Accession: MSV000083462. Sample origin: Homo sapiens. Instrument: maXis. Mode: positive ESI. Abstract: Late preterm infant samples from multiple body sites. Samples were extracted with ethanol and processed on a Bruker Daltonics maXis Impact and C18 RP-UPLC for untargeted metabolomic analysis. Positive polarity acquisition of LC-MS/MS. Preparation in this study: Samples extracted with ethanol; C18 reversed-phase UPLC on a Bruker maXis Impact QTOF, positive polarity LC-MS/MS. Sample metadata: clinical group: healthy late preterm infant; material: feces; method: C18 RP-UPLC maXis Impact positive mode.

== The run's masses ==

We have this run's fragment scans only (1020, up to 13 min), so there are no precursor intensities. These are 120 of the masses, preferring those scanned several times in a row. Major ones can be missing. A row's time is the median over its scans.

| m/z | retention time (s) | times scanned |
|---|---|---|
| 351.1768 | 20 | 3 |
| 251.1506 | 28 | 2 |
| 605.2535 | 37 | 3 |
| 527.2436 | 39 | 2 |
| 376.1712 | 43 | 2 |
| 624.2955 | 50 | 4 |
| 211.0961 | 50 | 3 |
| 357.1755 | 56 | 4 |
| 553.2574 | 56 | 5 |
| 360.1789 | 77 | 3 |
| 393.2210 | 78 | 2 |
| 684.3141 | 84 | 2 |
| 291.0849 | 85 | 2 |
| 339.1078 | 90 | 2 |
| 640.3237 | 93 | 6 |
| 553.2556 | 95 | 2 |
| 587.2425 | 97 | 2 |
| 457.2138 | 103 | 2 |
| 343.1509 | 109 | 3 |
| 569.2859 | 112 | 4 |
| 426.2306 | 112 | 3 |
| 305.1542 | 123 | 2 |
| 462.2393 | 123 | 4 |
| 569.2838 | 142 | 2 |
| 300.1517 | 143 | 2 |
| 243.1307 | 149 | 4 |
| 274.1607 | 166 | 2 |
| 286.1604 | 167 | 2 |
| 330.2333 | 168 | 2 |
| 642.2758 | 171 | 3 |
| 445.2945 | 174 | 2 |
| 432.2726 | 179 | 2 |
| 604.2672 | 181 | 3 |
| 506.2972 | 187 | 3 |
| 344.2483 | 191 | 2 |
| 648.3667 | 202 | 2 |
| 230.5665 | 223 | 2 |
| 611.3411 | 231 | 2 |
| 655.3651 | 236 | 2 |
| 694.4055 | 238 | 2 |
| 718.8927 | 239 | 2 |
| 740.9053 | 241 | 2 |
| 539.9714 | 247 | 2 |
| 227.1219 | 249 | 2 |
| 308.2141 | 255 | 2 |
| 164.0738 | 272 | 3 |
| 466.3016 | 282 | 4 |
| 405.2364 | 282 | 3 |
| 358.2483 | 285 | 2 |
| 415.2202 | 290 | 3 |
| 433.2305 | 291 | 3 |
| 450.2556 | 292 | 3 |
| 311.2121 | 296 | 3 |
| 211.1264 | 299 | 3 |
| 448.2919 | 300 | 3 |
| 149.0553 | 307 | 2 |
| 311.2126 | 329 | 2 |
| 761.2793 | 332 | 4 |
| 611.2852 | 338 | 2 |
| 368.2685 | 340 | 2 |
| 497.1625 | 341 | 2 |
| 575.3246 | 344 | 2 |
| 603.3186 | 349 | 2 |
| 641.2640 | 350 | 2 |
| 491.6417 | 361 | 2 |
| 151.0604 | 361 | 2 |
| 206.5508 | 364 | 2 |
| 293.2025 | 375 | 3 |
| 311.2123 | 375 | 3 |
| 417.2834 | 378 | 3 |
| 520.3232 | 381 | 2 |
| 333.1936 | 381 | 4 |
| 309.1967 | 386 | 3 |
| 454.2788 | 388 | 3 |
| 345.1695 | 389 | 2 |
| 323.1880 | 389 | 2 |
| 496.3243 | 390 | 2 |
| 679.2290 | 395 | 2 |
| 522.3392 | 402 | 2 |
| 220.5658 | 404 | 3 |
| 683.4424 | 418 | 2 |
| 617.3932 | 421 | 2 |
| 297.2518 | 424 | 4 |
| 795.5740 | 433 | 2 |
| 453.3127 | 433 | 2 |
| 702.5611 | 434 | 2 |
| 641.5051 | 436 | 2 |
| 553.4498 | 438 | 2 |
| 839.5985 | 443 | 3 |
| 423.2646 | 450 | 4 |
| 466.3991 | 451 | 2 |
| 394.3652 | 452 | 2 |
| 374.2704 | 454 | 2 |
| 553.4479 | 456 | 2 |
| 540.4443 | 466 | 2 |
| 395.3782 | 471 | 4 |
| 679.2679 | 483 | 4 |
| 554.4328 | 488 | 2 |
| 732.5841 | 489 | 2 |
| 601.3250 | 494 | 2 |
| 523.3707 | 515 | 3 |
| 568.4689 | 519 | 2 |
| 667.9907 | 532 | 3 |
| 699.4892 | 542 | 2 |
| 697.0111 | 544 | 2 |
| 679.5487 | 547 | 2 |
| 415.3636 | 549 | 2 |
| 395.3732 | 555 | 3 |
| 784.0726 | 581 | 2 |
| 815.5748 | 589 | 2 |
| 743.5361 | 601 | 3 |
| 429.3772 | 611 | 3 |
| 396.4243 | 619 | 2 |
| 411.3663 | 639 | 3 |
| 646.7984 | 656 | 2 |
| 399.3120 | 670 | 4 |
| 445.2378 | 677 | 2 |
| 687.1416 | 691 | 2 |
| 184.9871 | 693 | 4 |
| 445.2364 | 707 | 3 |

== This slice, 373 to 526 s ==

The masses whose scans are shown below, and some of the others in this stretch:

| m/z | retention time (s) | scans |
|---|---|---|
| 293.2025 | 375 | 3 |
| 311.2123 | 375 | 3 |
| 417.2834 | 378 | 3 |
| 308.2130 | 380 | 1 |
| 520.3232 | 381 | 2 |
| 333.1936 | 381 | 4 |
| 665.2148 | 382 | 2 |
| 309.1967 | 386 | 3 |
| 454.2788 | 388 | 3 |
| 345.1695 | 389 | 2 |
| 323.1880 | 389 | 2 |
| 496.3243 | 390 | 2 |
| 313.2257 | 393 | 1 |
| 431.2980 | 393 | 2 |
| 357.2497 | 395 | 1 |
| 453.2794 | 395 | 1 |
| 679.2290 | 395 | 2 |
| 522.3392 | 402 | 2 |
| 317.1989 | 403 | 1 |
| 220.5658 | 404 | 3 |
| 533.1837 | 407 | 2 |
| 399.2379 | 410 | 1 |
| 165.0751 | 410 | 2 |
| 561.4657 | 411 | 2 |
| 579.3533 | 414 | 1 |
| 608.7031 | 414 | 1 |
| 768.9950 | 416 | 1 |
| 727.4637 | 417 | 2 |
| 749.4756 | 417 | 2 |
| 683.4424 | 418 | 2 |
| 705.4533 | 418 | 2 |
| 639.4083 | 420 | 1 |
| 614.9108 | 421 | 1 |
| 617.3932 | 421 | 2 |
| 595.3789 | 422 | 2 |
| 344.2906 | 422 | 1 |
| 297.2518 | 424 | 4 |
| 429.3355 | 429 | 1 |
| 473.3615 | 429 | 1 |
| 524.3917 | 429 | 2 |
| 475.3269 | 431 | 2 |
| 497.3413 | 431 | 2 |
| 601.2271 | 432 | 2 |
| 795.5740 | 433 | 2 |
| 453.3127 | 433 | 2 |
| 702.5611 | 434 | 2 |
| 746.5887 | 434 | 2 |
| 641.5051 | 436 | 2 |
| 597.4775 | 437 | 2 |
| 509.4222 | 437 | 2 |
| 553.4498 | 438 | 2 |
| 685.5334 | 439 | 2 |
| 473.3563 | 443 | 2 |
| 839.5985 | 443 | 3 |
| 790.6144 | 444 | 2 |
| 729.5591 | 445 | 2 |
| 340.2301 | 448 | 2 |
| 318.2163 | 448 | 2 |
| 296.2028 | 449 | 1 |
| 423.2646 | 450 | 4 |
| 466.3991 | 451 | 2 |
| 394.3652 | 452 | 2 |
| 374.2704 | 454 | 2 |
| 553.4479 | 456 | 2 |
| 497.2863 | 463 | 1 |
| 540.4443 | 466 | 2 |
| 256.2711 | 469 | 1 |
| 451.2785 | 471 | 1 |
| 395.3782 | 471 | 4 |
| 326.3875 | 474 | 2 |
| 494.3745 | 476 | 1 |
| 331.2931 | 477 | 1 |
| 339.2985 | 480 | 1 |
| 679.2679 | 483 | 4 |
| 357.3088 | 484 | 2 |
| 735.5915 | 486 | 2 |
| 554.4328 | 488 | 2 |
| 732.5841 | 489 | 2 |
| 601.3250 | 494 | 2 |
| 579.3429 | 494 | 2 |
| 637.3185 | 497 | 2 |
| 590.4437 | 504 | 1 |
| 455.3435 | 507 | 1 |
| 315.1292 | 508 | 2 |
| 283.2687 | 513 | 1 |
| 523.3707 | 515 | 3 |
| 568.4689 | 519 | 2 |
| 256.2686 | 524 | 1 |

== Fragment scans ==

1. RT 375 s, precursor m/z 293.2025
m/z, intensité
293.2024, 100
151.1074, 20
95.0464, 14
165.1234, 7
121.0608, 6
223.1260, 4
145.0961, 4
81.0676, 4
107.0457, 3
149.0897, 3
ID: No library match. Formula: undetermined. By mass alone: 145.0961 C6H13N2O2+.

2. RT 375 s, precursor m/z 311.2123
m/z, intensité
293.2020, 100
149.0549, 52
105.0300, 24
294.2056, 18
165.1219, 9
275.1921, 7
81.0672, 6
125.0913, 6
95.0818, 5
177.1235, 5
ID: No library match. Formula: undetermined. Neutral losses: H2O to 293.2020. By mass alone: 165.1219 C6H17N2O3+.

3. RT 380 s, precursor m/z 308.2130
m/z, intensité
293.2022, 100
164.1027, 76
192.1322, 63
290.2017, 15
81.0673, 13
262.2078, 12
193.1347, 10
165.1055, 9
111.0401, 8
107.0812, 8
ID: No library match. Formula: undetermined. Neutral losses: H2O to 290.2017, CH2O2 to 262.2078.

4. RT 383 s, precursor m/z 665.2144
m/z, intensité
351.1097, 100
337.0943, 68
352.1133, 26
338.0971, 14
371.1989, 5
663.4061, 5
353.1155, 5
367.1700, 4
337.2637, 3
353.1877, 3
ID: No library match. Candidate ion formulas, none certain: C25H37N4O17+, score 0.09.

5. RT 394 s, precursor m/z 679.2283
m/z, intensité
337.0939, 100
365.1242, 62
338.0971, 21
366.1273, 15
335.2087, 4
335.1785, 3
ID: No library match. Candidate ion formulas, none certain: C32H39O16+, score 0.22.

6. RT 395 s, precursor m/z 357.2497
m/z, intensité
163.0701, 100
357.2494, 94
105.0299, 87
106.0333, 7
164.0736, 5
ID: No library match. Candidate ion formulas, none certain: C17H33N4O4+, score 0.31.

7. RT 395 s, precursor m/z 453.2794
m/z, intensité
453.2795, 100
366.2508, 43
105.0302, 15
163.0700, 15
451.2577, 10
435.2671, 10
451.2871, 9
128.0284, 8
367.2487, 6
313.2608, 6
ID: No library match. Candidate ion formulas, none certain: C27H37N2O4+, score 0.08. Neutral losses: H2O to 435.2671.

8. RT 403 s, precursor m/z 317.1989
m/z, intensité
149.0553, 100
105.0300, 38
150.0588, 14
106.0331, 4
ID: Ion formula probably C16H29O6+. Possibly formed in the source. Much of the strong signal is not assigned to this ion.

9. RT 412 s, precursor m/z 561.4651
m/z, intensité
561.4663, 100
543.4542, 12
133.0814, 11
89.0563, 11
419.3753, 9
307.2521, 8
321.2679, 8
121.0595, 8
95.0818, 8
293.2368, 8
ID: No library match. Formula: undetermined. Neutral losses: H2O to 543.4542.

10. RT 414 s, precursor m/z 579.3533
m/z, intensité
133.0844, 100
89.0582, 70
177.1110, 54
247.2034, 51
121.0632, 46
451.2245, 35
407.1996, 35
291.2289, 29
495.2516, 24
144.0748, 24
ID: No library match. Formula: undetermined. By mass alone: 89.0582 C4H9O2+. Commonly read as 89.0582 (polyethylene glycol unit), though other structures fit.

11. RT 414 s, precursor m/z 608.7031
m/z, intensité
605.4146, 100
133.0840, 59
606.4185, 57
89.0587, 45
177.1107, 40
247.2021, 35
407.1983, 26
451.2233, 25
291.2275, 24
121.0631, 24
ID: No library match. Formula: undetermined. By mass alone: 89.0587 C4H9O2+. Commonly read as 89.0587 (polyethylene glycol unit), though other structures fit.

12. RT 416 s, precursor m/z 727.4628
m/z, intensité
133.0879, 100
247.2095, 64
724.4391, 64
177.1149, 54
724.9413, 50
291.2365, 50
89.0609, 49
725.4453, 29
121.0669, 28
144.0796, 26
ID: Ion formula probably C37H68NaO12+. This ion alone may not settle the call.

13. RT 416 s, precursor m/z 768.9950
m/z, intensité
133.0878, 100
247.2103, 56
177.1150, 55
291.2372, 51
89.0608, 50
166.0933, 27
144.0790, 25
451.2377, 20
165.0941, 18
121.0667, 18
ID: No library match. Formula: undetermined. By mass alone: 89.0608 C4H9O2+. Commonly read as 89.0608 (polyethylene glycol unit), though other structures fit.

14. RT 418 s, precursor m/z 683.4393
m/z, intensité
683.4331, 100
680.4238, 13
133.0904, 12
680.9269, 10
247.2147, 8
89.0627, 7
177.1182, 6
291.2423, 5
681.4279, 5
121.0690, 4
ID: Ion formula probably C35H64NaO11+. A better scan would help confirm this.

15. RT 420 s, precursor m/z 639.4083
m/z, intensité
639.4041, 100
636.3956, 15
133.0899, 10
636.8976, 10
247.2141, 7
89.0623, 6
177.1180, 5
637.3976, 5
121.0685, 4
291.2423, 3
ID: Ion formula probably C33H60NaO10+. A better scan would help confirm this.

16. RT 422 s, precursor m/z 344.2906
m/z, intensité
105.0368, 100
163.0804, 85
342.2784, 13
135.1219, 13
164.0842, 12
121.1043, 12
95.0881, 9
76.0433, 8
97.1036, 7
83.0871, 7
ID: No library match. Formula: undetermined. By mass alone: 83.0871 C6H11+.

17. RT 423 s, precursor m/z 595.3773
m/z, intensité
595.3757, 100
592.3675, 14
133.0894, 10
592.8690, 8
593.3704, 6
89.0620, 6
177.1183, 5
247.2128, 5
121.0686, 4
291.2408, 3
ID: Ion formula probably C31H56NaO9+. A better scan would help confirm this.

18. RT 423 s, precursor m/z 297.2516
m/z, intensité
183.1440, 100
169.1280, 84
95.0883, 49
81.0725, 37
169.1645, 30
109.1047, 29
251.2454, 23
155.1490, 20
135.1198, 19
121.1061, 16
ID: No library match. Formula: undetermined. Neutral losses: CH2O2 to 251.2454.

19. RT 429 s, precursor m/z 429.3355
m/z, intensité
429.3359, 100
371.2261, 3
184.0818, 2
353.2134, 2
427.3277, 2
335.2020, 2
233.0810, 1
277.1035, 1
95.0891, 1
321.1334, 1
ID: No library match. Formula: undetermined.

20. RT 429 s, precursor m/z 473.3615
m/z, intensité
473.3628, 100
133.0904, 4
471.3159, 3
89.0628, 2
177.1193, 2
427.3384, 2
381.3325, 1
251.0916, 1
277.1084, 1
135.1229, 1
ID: Ion formula probably C30H49O4+. A better scan would help confirm this.

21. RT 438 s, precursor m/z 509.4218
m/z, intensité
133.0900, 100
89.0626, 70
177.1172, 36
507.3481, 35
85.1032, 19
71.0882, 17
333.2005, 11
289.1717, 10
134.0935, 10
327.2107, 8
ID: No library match. Formula: undetermined. By mass alone: 85.1032 C6H13+.

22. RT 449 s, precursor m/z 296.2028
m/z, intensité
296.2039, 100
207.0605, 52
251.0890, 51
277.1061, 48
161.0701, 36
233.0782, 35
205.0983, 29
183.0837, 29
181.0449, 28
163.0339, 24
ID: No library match. Formula: undetermined.

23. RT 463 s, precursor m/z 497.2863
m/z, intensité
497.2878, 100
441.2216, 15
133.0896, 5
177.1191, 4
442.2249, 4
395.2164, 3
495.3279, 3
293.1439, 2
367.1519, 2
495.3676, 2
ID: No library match. Formula: undetermined. Neutral losses: C4H8 to 441.2216.

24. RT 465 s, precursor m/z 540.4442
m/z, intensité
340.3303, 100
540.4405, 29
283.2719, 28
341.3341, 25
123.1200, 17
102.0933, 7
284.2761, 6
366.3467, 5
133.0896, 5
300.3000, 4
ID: Ion formula probably C28H62NO8+. A better scan would help confirm this. Much of the strong signal is not assigned to this ion.

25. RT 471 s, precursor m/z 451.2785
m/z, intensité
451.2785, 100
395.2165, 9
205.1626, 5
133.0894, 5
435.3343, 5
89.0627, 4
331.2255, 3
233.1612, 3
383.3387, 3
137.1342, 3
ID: Ion formula probably C27H40NaO4+. This ion alone may not settle the call.

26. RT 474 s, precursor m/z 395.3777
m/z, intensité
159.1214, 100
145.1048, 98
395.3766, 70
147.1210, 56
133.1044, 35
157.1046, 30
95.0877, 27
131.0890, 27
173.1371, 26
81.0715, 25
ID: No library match. Formula: undetermined. By mass alone: 81.0715 C6H9+.

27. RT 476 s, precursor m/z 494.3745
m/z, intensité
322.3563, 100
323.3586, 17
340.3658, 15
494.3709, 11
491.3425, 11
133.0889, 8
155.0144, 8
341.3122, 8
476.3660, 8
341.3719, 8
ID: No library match. Candidate ion formulas, none certain: C31H48N3O2+, score 0.46.

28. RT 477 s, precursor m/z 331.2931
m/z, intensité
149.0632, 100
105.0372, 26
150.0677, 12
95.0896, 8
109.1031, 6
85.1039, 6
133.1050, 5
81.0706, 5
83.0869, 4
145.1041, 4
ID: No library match. Formula: undetermined. By mass alone: 109.1031 C8H13+, 81.0706 C6H9+.

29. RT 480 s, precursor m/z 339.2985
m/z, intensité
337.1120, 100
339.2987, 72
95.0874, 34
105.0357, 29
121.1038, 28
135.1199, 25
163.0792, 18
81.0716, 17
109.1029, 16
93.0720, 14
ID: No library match. Formula: undetermined. By mass alone: 109.1029 C8H13+, 95.0874 C7H11+, 81.0716 C6H9+.

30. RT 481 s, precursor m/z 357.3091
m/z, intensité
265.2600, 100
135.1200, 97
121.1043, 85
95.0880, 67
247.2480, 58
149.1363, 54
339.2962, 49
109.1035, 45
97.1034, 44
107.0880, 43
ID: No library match. Formula: undetermined. Neutral losses: H2O to 339.2962.

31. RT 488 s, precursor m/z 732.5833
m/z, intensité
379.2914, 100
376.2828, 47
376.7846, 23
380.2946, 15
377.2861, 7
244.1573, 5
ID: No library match. Candidate ion formulas, none certain: C41H83NO7P+, score 0.09.

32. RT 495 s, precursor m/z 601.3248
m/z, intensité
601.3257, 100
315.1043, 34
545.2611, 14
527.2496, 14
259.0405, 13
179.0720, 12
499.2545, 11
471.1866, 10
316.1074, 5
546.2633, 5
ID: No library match. Candidate ion formulas, none certain: C30H49O12+, score 0.23. Neutral losses: C4H8 to 545.2611.

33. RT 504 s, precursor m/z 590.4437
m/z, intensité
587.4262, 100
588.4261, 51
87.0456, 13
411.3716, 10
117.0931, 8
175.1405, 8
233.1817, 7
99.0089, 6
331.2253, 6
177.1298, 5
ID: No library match. Candidate ion formulas, none certain: C32H64NO6S+, score 0.27. By mass alone: 117.0931 C6H13O2+, 99.0089 C4H3O3+, 87.0456 C4H7O2+.

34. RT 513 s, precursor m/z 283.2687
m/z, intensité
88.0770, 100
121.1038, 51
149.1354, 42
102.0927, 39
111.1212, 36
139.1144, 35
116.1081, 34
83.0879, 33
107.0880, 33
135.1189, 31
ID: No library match. Formula: undetermined.

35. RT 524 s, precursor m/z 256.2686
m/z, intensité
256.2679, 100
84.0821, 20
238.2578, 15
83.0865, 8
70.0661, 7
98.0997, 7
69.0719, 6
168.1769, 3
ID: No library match. Formula: undetermined. Neutral losses: H2O to 238.2578. By mass alone: 168.1769 C11H22N+, 69.0719 C5H9+.

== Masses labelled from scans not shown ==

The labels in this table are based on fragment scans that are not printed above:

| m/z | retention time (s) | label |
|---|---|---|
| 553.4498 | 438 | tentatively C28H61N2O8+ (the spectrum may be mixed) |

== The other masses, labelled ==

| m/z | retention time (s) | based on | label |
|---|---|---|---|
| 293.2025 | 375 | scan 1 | unlabelled |
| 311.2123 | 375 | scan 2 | unlabelled |
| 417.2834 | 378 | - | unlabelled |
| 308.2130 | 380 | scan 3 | unlabelled |
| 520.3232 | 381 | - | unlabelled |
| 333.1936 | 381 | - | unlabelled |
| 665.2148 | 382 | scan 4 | unlabelled |
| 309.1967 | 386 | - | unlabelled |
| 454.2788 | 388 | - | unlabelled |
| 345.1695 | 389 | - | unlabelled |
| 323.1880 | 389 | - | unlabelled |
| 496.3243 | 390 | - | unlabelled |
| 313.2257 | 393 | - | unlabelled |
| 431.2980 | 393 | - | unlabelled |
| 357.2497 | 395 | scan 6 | unlabelled |
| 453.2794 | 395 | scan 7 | unlabelled |
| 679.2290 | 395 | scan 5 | unlabelled |
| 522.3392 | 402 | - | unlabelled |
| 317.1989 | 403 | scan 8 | tentatively C16H29O6+ (the spectrum may be mixed) |
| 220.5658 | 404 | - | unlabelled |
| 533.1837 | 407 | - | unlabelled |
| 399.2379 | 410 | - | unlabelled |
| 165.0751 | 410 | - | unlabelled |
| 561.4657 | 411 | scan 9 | unlabelled |
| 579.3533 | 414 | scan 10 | unlabelled |
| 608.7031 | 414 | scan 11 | unlabelled |
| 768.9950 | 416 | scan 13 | unlabelled |
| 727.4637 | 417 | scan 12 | tentatively C37H68NaO12+, in a PEG-type series, so probably a contaminant |
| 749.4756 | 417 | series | probably a PEG-type polymer or detergent, one of a series 44.026 Da apart in neutral mass |
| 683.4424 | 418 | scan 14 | tentatively C35H64NaO11+, in a PEG-type series, so probably a contaminant |
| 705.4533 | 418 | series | probably a PEG-type polymer or detergent, one of a series 44.026 Da apart in neutral mass |
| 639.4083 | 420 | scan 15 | tentatively C33H60NaO10+ |
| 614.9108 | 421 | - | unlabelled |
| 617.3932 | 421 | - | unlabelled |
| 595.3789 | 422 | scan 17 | tentatively C31H56NaO9+ |
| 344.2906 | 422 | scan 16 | unlabelled |
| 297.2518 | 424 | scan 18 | unlabelled |
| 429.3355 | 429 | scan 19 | unlabelled |
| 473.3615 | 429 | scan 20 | tentatively C30H49O4+ |
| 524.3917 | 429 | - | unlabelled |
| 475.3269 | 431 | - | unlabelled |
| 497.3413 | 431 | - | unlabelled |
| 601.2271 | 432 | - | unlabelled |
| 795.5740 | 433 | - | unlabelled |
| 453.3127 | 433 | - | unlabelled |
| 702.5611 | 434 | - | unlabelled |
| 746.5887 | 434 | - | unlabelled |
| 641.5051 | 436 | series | probably a PEG-type polymer or detergent, one of a series 44.026 Da apart in neutral mass |
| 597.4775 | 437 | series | probably a PEG-type polymer or detergent, one of a series 44.026 Da apart in neutral mass |
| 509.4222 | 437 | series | probably a PEG-type polymer or detergent, one of a series 44.026 Da apart in neutral mass |
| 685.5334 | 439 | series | probably a PEG-type polymer or detergent, one of a series 44.026 Da apart in neutral mass |
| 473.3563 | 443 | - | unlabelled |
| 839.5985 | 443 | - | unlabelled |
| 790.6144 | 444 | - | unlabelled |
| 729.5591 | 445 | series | probably a PEG-type polymer or detergent, one of a series 44.026 Da apart in neutral mass |
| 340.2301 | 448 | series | probably a PEG-type polymer or detergent, one of a series 44.026 Da apart in neutral mass |
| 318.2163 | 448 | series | probably a PEG-type polymer or detergent, one of a series 44.026 Da apart in neutral mass |
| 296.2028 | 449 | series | probably a PEG-type polymer or detergent, one of a series 44.026 Da apart in neutral mass |
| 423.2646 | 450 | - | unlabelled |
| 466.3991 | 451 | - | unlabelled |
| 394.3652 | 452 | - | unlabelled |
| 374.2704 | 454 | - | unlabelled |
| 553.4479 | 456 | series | probably a PEG-type polymer or detergent, one of a series 44.026 Da apart in neutral mass |
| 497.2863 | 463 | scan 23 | unlabelled |
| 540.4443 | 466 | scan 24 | tentatively C28H62NO8+ (the spectrum may be mixed) |
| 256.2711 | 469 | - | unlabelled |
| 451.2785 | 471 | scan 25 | tentatively C27H40NaO4+ |
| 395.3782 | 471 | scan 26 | unlabelled |
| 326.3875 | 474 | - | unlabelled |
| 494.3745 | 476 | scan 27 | unlabelled |
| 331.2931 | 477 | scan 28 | unlabelled |
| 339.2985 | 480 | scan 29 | unlabelled |
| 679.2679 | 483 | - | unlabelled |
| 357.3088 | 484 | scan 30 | unlabelled |
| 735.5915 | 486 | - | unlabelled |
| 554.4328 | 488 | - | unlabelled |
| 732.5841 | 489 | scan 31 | unlabelled |
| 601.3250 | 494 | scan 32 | unlabelled |
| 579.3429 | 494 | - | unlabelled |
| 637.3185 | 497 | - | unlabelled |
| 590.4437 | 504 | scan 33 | unlabelled |
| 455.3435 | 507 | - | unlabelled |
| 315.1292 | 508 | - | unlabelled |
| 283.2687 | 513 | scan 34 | unlabelled |
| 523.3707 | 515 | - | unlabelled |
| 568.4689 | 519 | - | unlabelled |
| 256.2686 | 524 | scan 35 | unlabelled |